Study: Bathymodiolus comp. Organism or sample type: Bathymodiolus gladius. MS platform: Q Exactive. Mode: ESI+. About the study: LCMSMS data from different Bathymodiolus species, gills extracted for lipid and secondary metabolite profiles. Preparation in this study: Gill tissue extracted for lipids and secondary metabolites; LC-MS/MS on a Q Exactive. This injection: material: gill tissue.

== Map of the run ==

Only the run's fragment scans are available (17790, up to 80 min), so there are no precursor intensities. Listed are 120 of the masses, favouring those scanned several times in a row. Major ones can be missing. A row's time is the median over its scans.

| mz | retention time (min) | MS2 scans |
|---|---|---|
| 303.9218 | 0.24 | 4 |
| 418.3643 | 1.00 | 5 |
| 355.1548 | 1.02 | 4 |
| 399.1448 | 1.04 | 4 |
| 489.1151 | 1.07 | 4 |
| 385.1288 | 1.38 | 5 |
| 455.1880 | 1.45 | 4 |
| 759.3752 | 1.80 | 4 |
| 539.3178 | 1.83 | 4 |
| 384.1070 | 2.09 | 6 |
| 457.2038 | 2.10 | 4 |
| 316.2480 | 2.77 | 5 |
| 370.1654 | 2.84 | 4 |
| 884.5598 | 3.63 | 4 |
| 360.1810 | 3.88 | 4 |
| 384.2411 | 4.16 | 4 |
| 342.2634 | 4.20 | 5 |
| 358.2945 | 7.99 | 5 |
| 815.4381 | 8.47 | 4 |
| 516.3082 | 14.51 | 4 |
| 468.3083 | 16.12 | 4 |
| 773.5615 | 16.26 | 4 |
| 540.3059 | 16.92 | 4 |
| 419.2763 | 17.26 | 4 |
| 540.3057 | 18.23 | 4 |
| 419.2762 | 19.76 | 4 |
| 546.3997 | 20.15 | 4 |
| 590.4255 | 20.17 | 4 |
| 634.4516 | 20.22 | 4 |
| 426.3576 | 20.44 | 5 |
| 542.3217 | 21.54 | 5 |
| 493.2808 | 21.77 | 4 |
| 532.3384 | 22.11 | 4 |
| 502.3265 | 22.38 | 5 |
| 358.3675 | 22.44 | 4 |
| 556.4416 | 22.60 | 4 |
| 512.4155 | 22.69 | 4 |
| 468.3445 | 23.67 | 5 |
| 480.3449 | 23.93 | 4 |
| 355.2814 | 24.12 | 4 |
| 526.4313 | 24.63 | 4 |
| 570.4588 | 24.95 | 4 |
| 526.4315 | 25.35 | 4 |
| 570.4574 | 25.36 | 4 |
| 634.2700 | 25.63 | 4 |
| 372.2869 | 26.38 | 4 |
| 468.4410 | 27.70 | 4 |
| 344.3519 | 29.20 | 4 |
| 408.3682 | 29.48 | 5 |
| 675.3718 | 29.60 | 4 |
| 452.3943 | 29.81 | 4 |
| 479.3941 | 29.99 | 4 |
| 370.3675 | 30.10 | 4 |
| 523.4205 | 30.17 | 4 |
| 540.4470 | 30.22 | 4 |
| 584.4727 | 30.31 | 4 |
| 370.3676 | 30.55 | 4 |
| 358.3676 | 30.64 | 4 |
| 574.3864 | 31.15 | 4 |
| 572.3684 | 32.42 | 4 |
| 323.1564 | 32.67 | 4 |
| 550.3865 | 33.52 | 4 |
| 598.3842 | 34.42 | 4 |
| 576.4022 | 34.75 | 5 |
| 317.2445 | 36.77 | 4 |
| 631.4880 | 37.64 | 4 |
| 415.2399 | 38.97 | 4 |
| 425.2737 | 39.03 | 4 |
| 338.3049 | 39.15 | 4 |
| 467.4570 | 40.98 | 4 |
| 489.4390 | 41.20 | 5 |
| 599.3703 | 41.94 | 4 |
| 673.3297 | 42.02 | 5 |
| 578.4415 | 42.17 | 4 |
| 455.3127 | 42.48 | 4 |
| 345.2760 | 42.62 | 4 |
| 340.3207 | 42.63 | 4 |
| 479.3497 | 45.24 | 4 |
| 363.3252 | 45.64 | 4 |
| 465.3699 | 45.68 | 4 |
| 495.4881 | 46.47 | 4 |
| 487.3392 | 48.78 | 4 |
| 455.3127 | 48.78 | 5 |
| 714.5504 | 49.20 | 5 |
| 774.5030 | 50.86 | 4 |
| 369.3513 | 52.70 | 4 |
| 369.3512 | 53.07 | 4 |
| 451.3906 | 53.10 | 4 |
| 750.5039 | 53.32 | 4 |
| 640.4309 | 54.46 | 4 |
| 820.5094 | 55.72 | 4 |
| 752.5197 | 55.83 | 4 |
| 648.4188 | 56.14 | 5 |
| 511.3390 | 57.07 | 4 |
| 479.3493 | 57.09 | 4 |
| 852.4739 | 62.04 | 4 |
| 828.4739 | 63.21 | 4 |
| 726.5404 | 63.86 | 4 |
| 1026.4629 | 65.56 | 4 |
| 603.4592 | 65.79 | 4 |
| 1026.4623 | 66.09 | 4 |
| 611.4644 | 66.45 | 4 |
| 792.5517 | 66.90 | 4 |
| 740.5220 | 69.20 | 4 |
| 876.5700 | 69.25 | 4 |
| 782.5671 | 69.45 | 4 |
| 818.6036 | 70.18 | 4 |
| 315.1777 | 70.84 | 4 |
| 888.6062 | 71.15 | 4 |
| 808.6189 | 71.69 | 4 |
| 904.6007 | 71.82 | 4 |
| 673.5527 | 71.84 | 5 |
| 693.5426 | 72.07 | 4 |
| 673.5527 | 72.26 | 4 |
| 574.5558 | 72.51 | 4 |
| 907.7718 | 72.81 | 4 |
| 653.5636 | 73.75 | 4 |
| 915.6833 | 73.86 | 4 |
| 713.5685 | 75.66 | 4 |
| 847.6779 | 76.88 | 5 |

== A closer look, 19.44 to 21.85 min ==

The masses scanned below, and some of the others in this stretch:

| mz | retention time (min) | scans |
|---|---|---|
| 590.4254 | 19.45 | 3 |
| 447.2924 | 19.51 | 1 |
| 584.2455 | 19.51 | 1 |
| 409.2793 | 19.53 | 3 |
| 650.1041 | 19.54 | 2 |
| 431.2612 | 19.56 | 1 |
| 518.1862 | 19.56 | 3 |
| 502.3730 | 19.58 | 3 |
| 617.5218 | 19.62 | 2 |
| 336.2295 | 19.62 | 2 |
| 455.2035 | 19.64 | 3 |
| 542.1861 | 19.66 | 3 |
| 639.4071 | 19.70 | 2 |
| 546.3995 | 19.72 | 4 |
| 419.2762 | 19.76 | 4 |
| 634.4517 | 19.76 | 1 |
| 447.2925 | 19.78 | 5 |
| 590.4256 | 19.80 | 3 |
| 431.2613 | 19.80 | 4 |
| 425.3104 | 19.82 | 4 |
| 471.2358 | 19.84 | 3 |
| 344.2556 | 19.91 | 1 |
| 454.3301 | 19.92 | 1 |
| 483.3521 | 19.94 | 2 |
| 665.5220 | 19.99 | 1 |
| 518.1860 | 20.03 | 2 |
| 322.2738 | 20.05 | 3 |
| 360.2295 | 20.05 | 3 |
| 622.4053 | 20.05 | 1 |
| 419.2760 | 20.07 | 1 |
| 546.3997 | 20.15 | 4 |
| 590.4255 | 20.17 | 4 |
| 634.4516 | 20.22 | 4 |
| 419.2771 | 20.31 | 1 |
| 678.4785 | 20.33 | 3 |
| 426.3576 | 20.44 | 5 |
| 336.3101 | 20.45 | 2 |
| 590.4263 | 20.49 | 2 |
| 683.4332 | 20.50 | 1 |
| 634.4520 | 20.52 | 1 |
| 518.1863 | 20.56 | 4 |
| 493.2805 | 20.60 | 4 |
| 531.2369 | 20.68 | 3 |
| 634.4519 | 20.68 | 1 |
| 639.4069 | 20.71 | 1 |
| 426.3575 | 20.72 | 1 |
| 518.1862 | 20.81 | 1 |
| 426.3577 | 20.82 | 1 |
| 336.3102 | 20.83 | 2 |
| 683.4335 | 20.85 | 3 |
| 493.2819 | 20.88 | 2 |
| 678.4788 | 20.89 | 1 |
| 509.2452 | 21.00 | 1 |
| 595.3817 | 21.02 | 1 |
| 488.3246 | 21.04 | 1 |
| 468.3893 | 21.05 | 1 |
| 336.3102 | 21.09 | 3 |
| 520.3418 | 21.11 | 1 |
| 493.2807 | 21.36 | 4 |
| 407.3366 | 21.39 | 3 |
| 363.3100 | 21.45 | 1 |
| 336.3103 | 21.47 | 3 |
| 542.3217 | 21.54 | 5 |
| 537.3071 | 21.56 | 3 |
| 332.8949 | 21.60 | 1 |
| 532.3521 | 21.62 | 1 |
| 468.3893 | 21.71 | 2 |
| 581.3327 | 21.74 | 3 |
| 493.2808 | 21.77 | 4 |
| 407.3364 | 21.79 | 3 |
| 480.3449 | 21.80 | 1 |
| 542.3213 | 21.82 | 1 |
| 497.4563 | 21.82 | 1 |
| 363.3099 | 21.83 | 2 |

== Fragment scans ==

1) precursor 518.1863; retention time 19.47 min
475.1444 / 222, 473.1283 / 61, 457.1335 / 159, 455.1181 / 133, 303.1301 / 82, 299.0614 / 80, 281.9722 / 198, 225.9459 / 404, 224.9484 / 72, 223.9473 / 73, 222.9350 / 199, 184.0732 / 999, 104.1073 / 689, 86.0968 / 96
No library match. No confident formula. Low-mass fragments fit 104.1073 C5H14NO+, 86.0968 C5H12N+. Possible markers: 104.1073 (choline).

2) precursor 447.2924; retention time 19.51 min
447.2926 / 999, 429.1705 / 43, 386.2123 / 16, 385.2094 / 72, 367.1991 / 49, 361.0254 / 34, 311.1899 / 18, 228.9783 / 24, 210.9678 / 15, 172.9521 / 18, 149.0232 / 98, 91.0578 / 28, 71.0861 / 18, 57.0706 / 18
Composition C21H44NaO8+; not identified further. This ion alone may not settle the call.

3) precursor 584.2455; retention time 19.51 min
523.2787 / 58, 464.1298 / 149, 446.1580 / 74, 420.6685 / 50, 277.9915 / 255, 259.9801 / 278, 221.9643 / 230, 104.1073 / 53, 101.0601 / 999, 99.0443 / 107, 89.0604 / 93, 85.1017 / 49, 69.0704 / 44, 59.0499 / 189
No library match. Formula candidates: C29H39NNaO10+ 0.12. Low-mass fragments fit 104.1073 C5H14NO+, 101.0601 C5H9O2+, 99.0443 C5H7O2+, 89.0604 C4H9O2+.

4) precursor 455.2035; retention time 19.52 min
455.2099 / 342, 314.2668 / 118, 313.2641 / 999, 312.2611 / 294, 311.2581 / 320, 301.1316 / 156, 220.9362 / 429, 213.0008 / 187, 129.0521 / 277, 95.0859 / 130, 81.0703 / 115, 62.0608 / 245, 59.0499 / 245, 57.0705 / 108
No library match. No confident formula. Low-mass fragments fit 95.0859 C7H11+, 81.0703 C6H9+, 57.0705 C4H9+.

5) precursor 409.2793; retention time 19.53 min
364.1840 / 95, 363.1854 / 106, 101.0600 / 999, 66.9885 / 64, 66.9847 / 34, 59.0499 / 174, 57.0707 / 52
Likely formula C20H40O8 ([M+H]+, ion C20H41O8+). (p = 0.83).
Peak assignments: m/z 57.0707 C4H9+; m/z 59.0499 C3H7O+; m/z 101.0600 C5H9O2+

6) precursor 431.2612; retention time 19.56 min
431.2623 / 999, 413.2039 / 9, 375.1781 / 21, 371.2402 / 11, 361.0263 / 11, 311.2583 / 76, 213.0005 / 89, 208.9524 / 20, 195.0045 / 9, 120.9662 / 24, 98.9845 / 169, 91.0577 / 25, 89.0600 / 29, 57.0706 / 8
Likely formula C20H40O8 ([M+Na]+, ion C20H40NaO8+). This ion alone may not settle the call. (p = 0.78).
Peak assignments: m/z 57.0706 C4H9+; m/z 89.0600 C4H9O2+; m/z 311.2583 C19H35O3+; m/z 371.2402 C18H36NaO6+ loss of C2H4O2; m/z 431.2623 precursor

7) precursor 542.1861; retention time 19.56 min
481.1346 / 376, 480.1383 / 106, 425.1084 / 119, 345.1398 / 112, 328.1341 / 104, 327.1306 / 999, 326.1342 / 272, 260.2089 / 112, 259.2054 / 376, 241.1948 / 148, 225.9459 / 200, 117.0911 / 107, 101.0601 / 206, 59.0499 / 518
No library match. No confident formula. Low-mass fragments fit 117.0911 C6H13O2+, 101.0601 C5H9O2+.

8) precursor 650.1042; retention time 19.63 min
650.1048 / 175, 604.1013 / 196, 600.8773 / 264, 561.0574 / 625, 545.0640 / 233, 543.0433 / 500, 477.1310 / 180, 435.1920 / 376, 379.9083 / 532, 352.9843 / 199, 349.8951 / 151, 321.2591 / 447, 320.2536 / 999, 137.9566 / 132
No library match. No confident formula. Precursor loses CH2O2 to 604.1013.

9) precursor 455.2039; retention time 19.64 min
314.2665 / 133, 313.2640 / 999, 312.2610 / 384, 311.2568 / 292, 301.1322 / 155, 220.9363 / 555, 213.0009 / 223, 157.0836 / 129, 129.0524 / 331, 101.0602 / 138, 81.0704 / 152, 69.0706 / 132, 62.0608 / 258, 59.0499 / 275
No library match. No confident formula. Low-mass fragments fit 101.0602 C5H9O2+, 81.0704 C6H9+, 69.0706 C5H9+.

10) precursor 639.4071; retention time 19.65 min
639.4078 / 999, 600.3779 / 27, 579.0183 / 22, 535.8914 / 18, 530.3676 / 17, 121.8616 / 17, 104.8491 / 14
Composition C33H60NaO10+; not identified further. This ion alone may not settle the call.

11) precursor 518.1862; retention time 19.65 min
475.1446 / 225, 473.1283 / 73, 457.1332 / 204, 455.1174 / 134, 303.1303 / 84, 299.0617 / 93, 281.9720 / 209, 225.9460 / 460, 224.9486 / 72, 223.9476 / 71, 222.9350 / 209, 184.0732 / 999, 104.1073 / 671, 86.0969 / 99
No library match. No confident formula. Low-mass fragments fit 104.1073 C5H14NO+, 86.0969 C5H12N+. Possible markers: 104.1073 (choline).

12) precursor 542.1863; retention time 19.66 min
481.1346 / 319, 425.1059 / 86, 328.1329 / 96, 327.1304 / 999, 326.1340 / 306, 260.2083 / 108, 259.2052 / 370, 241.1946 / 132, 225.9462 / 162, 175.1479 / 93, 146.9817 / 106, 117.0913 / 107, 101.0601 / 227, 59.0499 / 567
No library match. No confident formula. Low-mass fragments fit 117.0913 C6H13O2+, 101.0601 C5H9O2+.

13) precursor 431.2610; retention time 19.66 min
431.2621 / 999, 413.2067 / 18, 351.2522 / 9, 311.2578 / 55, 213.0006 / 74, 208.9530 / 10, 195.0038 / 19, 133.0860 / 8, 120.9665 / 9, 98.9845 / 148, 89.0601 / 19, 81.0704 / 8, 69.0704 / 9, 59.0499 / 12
Likely formula C20H40O8 ([M+Na]+, ion C20H40NaO8+). This ion alone may not settle the call. (p = 0.78).
Peak assignments: m/z 59.0499 C3H7O+; m/z 69.0704 C5H9+; m/z 81.0704 C6H9+; m/z 89.0601 C4H9O2+; m/z 133.0860 C6H13O3+; m/z 311.2578 C19H35O3+; m/z 351.2522 C19H36NaO4+ loss of CH4O4; m/z 431.2621 precursor

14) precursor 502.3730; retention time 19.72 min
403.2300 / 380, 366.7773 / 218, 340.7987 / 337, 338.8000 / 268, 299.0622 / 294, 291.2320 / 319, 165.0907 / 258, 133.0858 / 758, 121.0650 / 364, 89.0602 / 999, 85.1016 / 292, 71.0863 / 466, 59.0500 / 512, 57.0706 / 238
Likely formula C27H48O7 ([M+NH4]+, ion C27H52NO7+). (p = 0.96).
Chance of each structure for C27H48O7 [M+NH4]+: 43% CCCCCCCCCc1ccc(OCCOCCOCCOCCOCCOCCO)cc1; 5% CCCCCCC(C)(C)c1ccc(OCCOCCOCCOCCOCCOCCO)cc1; 5% CCCCCCCCCc1ccccc1OCCOCCOCCOCCOCCOCCO; 47% not listed
Peak assignments: m/z 57.0706 C4H9+; m/z 59.0500 C3H7O+; m/z 71.0863 C5H11+; m/z 85.1016 C6H13+; m/z 121.0650 C8H9O+; m/z 165.0907 C10H13O2+

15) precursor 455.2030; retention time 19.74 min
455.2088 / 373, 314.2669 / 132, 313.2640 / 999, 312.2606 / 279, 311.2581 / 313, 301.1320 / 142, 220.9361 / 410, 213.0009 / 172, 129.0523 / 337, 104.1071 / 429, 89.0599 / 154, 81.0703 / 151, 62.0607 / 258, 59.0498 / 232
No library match. No confident formula. Low-mass fragments fit 104.1071 C5H14NO+, 89.0599 C4H9O2+, 81.0703 C6H9+, 62.0607 C2H8NO+, 59.0498 C3H7O+. Possible markers: 104.1071 (choline), 89.0599 (polyethylene glycol unit).

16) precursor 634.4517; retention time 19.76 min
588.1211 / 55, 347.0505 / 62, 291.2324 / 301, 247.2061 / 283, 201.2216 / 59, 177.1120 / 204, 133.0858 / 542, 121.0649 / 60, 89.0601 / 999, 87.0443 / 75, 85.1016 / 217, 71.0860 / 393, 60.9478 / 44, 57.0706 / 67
Tentative: Nonoxynol-9 (C33H60O10, [M+NH4]+), CCCCCCCCCc1ccc(OCCOCCOCCOCCOCCOCCOCCOCCOCCO)cc1, or a close isomer.
Peak assignments: m/z 57.0706 C4H9+; m/z 71.0860 C5H11+; m/z 85.1016 C6H13+; m/z 87.0443 C4H7O2+; m/z 89.0601 C4H9O2+; m/z 121.0649 C8H9O+; m/z 133.0858 C6H13O3+; m/z 177.1120 C8H17O4+; m/z 247.2061 C17H27O+; m/z 291.2324 C19H31O2+

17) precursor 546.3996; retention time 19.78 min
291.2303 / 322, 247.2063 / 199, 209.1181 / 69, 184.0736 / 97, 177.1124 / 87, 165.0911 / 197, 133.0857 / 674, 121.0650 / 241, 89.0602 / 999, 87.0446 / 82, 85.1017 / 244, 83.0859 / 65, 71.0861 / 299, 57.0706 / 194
Likely formula C29H52O8 ([M+NH4]+, ion C29H56NO8+). (p = 0.97).
Chance of each structure for C29H52O8 [M+NH4]+: 49% CCCCCCCCCc1ccc(OCCOCCOCCOCCOCCOCCOCCO)cc1; 6% CCCCCCC(C)(C)c1ccc(OCCOCCOCCOCCOCCOCCOCCO)cc1; 5% CCC(C)CCC(CC)c1ccc(OCCOCCOCCOCCOCCOCCOCCO)cc1; 3% CC(C)CCCCCCc1ccc(OCCOCCOCCOCCOCCOCCOCCO)cc1; 37% not listed
Peak assignments: m/z 57.0706 C4H9+; m/z 71.0861 C5H11+; m/z 83.0859 C6H11+; m/z 85.1017 C6H13+; m/z 87.0446 C4H7O2+; m/z 121.0650 C8H9O+; m/z 165.0911 C10H13O2+; m/z 209.1181 C12H17O3+; m/z 247.2063 C17H27O+

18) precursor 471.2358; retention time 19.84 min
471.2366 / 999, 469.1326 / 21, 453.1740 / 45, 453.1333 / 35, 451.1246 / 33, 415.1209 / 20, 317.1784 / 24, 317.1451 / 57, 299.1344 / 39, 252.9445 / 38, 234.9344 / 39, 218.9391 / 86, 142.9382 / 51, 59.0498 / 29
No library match. No confident formula. Low-mass fragments fit 59.0498 C3H7O+.

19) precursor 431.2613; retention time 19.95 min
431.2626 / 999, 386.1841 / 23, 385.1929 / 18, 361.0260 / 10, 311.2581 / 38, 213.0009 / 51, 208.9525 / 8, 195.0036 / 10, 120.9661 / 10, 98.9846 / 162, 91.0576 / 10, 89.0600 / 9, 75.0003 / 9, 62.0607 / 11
Likely formula C20H40O8 ([M+Na]+, ion C20H40NaO8+). This ion alone may not settle the call. (p = 0.84).
Peak assignments: m/z 89.0600 C4H9O2+; m/z 311.2581 C19H35O3+; m/z 431.2626 precursor

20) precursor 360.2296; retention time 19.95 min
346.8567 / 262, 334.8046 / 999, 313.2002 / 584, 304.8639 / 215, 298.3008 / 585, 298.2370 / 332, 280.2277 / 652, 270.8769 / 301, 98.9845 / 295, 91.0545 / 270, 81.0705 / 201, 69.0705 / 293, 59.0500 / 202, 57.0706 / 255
Composition C20H35KNO2+; not identified further. This ion alone may not settle the call.

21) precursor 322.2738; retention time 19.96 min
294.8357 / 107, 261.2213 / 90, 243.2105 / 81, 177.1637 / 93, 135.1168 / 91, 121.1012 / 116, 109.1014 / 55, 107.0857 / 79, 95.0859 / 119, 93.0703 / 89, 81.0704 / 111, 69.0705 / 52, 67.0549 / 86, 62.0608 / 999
A weak lead: NAE 18:3, C20H35NO2, [M+H]+. (p = 0.96).
Peak assignments: m/z 62.0608 C2H8NO+; m/z 67.0549 C5H7+; m/z 69.0705 C5H9+; m/z 81.0704 C6H9+; m/z 93.0703 C7H9+; m/z 95.0859 C7H11+; m/z 107.0857 C8H11+; m/z 109.1014 C8H13+; m/z 121.1012 C9H13+; m/z 135.1168 C10H15+; m/z 177.1637 C13H21+; m/z 243.2105 C18H27+; m/z 261.2213 C18H29O+ loss of C2H7NO

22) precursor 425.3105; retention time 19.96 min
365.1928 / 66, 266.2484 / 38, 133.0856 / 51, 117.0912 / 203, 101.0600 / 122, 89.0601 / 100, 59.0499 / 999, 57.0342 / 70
[M+H]+ of C21H44O8, probably PPG (7), CC(O)COC(C)COC(C)COC(C)COC(C)COC(C)COC(C)CO. (p = 0.71).
Chance of each structure for C21H44O8 [M+H]+: 71% PPG (7), CC(O)COC(C)COC(C)COC(C)COC(C)COC(C)COC(C)CO; 29% not listed
Peak assignments: m/z 57.0342 C3H5O+; m/z 59.0499 C3H7O+; m/z 89.0601 C4H9O2+ from *COC(C)CO; m/z 101.0600 C5H9O2+; m/z 117.0912 C6H13O2+; m/z 133.0856 C6H13O3+

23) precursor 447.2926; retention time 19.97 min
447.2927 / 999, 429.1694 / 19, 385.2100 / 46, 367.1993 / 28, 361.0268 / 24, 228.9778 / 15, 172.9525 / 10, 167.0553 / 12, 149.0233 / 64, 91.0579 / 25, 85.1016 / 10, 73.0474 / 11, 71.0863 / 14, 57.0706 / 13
Composition C21H44NaO8+; not identified further. This ion alone may not settle the call.

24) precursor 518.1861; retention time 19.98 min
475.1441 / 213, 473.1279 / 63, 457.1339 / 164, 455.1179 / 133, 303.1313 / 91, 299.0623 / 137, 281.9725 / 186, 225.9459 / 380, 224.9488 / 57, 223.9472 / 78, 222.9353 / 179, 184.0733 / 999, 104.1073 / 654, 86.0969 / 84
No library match. No confident formula. Low-mass fragments fit 104.1073 C5H14NO+, 86.0969 C5H12N+. Possible markers: 104.1073 (choline).

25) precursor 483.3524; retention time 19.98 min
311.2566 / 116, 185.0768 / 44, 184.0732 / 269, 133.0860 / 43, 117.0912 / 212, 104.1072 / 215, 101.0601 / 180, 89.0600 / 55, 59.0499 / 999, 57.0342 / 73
Tentatively CC(O)COC(C)COC(C)COC(C)COCC(C)OCC(C)OCC(C)OCC(C)O or a related isomer (C24H50O9, [M+H]+). (p = 0.50). Likely class: Organooxygen compounds.
Peak assignments: m/z 57.0342 C3H5O+; m/z 59.0499 C3H7O+; m/z 89.0600 C4H9O2+; m/z 101.0601 C5H9O2+; m/z 117.0912 C6H13O2+; m/z 133.0860 C6H13O3+

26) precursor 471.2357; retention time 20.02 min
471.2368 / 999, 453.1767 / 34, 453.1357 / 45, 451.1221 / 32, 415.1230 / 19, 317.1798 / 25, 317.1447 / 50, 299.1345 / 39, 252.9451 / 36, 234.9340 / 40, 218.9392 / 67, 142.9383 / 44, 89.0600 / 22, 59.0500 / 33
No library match. No confident formula. Low-mass fragments fit 89.0600 C4H9O2+. Possible markers: 89.0600 (polyethylene glycol unit).

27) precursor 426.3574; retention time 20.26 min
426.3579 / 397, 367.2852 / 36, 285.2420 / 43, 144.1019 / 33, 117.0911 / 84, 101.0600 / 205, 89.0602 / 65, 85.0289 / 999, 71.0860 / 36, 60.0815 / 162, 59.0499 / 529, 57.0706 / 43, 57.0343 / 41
[M+H]+ of CAR 18:1, C25H47NO4 (rule-based lipid annotation).
Peak assignments: m/z 57.0343 C3H5O+; m/z 57.0706 C4H9+; m/z 59.0499 C3H7O+; m/z 60.0815 C3H10N+; m/z 85.0289 C4H5O2+; m/z 101.0600 C5H9O2+; m/z 117.0911 C6H13O2+; m/z 426.3579 precursor

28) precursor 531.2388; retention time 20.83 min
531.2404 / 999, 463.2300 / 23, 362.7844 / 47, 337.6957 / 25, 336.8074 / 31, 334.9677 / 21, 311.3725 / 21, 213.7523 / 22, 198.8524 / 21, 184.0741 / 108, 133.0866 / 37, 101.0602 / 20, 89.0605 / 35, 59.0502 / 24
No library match. No confident formula. Low-mass fragments fit 133.0866 C6H13O3+, 101.0602 C5H9O2+. Possible markers: 133.0866 (polyethylene glycol unit).

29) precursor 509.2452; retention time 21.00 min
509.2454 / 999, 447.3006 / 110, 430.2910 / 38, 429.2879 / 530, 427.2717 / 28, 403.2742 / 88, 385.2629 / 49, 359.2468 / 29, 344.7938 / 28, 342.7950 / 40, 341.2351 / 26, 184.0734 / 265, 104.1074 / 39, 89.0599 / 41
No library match. No confident formula. Low-mass fragments fit 104.1074 C5H14NO+, 89.0599 C4H9O2+.

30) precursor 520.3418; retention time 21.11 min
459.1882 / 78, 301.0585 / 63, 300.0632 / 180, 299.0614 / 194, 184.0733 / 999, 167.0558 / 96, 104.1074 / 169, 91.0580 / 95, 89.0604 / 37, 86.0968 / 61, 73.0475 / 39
Likely formula C26H50NO7P ([M+H]+, ion C26H51NO7P+). (p = 0.87). Likely class: Glycerophospholipids.
Peak assignments: m/z 86.0968 C5H12N+; m/z 104.1074 C5H14NO+; m/z 184.0733 C5H15NO4P+

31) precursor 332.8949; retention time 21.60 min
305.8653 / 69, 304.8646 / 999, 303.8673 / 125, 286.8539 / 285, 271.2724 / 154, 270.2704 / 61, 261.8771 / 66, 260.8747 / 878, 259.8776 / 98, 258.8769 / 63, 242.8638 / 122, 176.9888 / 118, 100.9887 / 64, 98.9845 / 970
Likely inorganic or metal-containing ion. (p = 0.80)

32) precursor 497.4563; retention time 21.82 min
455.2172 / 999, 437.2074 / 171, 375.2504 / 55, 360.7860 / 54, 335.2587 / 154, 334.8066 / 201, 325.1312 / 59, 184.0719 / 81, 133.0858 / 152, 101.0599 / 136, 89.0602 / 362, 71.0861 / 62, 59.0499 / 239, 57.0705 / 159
Tentative composition C31H61O4+. Some main peaks are unassigned, so the spectrum may be mixed.

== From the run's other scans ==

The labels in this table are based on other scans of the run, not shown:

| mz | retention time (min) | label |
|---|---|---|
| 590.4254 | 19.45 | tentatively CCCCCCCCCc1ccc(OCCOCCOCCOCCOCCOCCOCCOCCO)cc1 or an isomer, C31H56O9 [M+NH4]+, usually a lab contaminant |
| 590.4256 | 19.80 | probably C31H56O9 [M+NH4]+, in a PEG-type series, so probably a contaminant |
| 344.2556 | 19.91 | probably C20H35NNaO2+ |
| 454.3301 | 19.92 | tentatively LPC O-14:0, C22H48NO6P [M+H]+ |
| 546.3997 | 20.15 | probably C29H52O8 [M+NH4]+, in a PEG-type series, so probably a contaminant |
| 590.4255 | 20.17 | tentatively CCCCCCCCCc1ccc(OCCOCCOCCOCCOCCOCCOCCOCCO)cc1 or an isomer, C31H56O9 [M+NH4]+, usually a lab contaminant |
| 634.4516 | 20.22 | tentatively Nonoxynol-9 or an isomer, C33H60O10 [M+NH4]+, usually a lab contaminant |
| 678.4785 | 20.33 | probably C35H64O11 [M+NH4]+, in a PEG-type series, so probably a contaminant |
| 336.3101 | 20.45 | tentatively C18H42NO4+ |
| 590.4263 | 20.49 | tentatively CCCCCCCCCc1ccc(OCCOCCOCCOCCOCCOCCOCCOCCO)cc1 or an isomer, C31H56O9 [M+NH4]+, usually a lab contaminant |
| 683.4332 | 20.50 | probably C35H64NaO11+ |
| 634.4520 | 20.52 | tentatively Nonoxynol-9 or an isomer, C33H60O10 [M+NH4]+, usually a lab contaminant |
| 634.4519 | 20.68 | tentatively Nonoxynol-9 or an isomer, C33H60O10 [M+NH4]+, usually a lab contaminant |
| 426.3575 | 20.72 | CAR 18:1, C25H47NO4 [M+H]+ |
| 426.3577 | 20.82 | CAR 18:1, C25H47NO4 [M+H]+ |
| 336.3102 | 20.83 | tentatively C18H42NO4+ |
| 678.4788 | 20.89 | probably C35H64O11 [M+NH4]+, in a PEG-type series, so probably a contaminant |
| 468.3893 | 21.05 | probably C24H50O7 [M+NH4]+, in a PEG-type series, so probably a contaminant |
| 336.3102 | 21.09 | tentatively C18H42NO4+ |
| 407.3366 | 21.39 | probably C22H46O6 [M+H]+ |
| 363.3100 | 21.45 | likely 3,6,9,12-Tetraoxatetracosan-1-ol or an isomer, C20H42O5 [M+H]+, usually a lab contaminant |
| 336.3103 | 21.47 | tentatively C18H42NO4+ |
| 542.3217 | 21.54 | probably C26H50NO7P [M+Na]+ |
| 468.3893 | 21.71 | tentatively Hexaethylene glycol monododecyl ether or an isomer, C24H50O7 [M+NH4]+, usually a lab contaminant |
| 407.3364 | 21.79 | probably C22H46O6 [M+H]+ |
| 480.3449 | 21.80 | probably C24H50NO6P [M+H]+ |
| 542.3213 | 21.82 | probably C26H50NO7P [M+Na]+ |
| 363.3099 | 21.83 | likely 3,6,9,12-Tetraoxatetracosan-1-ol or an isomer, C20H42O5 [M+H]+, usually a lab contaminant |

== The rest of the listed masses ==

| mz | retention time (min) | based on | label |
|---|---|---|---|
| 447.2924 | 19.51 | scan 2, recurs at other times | probably C21H44NaO8+ (perhaps background, or a peak's tail) |
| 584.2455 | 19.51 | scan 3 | not assigned |
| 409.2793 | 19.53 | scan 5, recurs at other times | probably C20H40O8 [M+H]+ (perhaps background, or a peak's tail) |
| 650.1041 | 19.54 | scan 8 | not assigned |
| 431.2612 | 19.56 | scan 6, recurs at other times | probably C20H40O8 [M+Na]+ (perhaps background, or a peak's tail) |
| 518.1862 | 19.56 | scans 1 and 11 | not assigned |
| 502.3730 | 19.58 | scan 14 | probably C27H48O7 [M+NH4]+, in a PEG-type series, so probably a contaminant |
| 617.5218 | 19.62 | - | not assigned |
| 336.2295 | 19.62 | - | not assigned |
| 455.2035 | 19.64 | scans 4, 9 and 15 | not assigned |
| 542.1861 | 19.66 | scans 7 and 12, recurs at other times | not assigned (perhaps background, or a peak's tail) |
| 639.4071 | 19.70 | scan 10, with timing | probably [M+Na]+ of the molecule that gives 634.4517 (tentatively Nonoxynol-9 or an isomer), usually a lab contaminant |
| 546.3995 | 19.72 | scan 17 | probably C29H52O8 [M+NH4]+, in a PEG-type series, so probably a contaminant |
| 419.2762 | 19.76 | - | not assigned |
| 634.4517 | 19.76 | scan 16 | tentatively Nonoxynol-9 or an isomer, C33H60O10 [M+NH4]+, usually a lab contaminant |
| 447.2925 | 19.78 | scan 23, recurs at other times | probably C21H44NaO8+ (perhaps background, or a peak's tail) |
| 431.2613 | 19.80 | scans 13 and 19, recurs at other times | probably C20H40O8 [M+Na]+ (perhaps background, or a peak's tail) |
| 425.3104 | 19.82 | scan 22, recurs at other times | likely PPG (7), C21H44O8 [M+H]+, usually a lab contaminant (perhaps background, or a peak's tail) |
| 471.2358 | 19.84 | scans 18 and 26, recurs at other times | not assigned (perhaps background, or a peak's tail) |
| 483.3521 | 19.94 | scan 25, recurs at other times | tentatively CC(O)COC(C)COC(C)COC(C)COCC(C)OCC(C)OCC(C)OCC(C)O or an isomer, C24H50O9 [M+H]+ (perhaps background, or a peak's tail) |
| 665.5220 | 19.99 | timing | probably [2M+Na]+ of the molecule that gives 322.2738 (tentatively NAE 18:3) |
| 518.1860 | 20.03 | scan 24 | not assigned |
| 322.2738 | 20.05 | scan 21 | tentatively NAE 18:3, C20H35NO2 [M+H]+ |
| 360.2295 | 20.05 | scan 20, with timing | probably [M+K]+ of the molecule that gives 322.2738 (tentatively NAE 18:3) |
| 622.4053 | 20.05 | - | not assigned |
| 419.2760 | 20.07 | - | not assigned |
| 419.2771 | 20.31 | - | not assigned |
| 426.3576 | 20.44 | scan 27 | CAR 18:1, C25H47NO4 [M+H]+ |
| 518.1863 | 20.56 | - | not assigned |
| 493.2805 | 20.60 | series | probably a PEG-type polymer or detergent, one of a series with steps of C2H4O |
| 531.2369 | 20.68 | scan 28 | not assigned |
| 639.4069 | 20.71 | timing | probably [M+Na]+ of the molecule that gives 634.4519 (tentatively Nonoxynol-9 or an isomer), usually a lab contaminant |
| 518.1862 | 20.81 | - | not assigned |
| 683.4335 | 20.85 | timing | probably [M+Na]+ of the molecule that gives 678.4788 (C35H64O11), in a PEG-type series, so probably a contaminant |
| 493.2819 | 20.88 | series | probably a PEG-type polymer or detergent, one of a series with steps of C2H4O |
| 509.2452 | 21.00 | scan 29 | not assigned |
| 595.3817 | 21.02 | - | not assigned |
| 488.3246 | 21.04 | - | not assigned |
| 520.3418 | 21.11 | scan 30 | probably C26H50NO7P [M+H]+ |
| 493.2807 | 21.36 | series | probably a PEG-type polymer or detergent, one of a series with steps of C2H4O |
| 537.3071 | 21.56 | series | probably a PEG-type polymer or detergent, one of a series with steps of C2H4O |
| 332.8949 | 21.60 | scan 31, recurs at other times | probably an inorganic or metal-containing ion (perhaps background, or a peak's tail) |
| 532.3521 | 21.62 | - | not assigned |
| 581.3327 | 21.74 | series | probably a PEG-type polymer or detergent, one of a series with steps of C2H4O |
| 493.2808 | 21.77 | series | probably a PEG-type polymer or detergent, one of a series with steps of C2H4O |
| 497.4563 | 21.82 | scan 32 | tentatively C31H61O4+ (the spectrum may be mixed) |

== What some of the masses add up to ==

- At 19.76 min, 2 masses probably come from one molecule, tentatively Nonoxynol-9 or an isomer (C33H60O10), usually a lab contaminant: 634.4517 [M+NH4]+ and 639.4071 [M+Na]+.
- At 20.05 min, 3 masses probably come from one molecule, tentatively NAE 18:3 (C20H35NO2): 322.2738 [M+H]+, 360.2295 [M+K]+ and 665.5220 [2M+Na]+.
- At 20.68 min, 2 masses probably come from one molecule, tentatively Nonoxynol-9 or an isomer (C33H60O10), usually a lab contaminant: 634.4519 [M+NH4]+ and 639.4069 [M+Na]+.
- At 20.89 min, 2 masses probably come from one molecule, C35H64O11, in a PEG-type series, so probably a contaminant: 678.4788 [M+NH4]+ and 683.4335 [M+Na]+.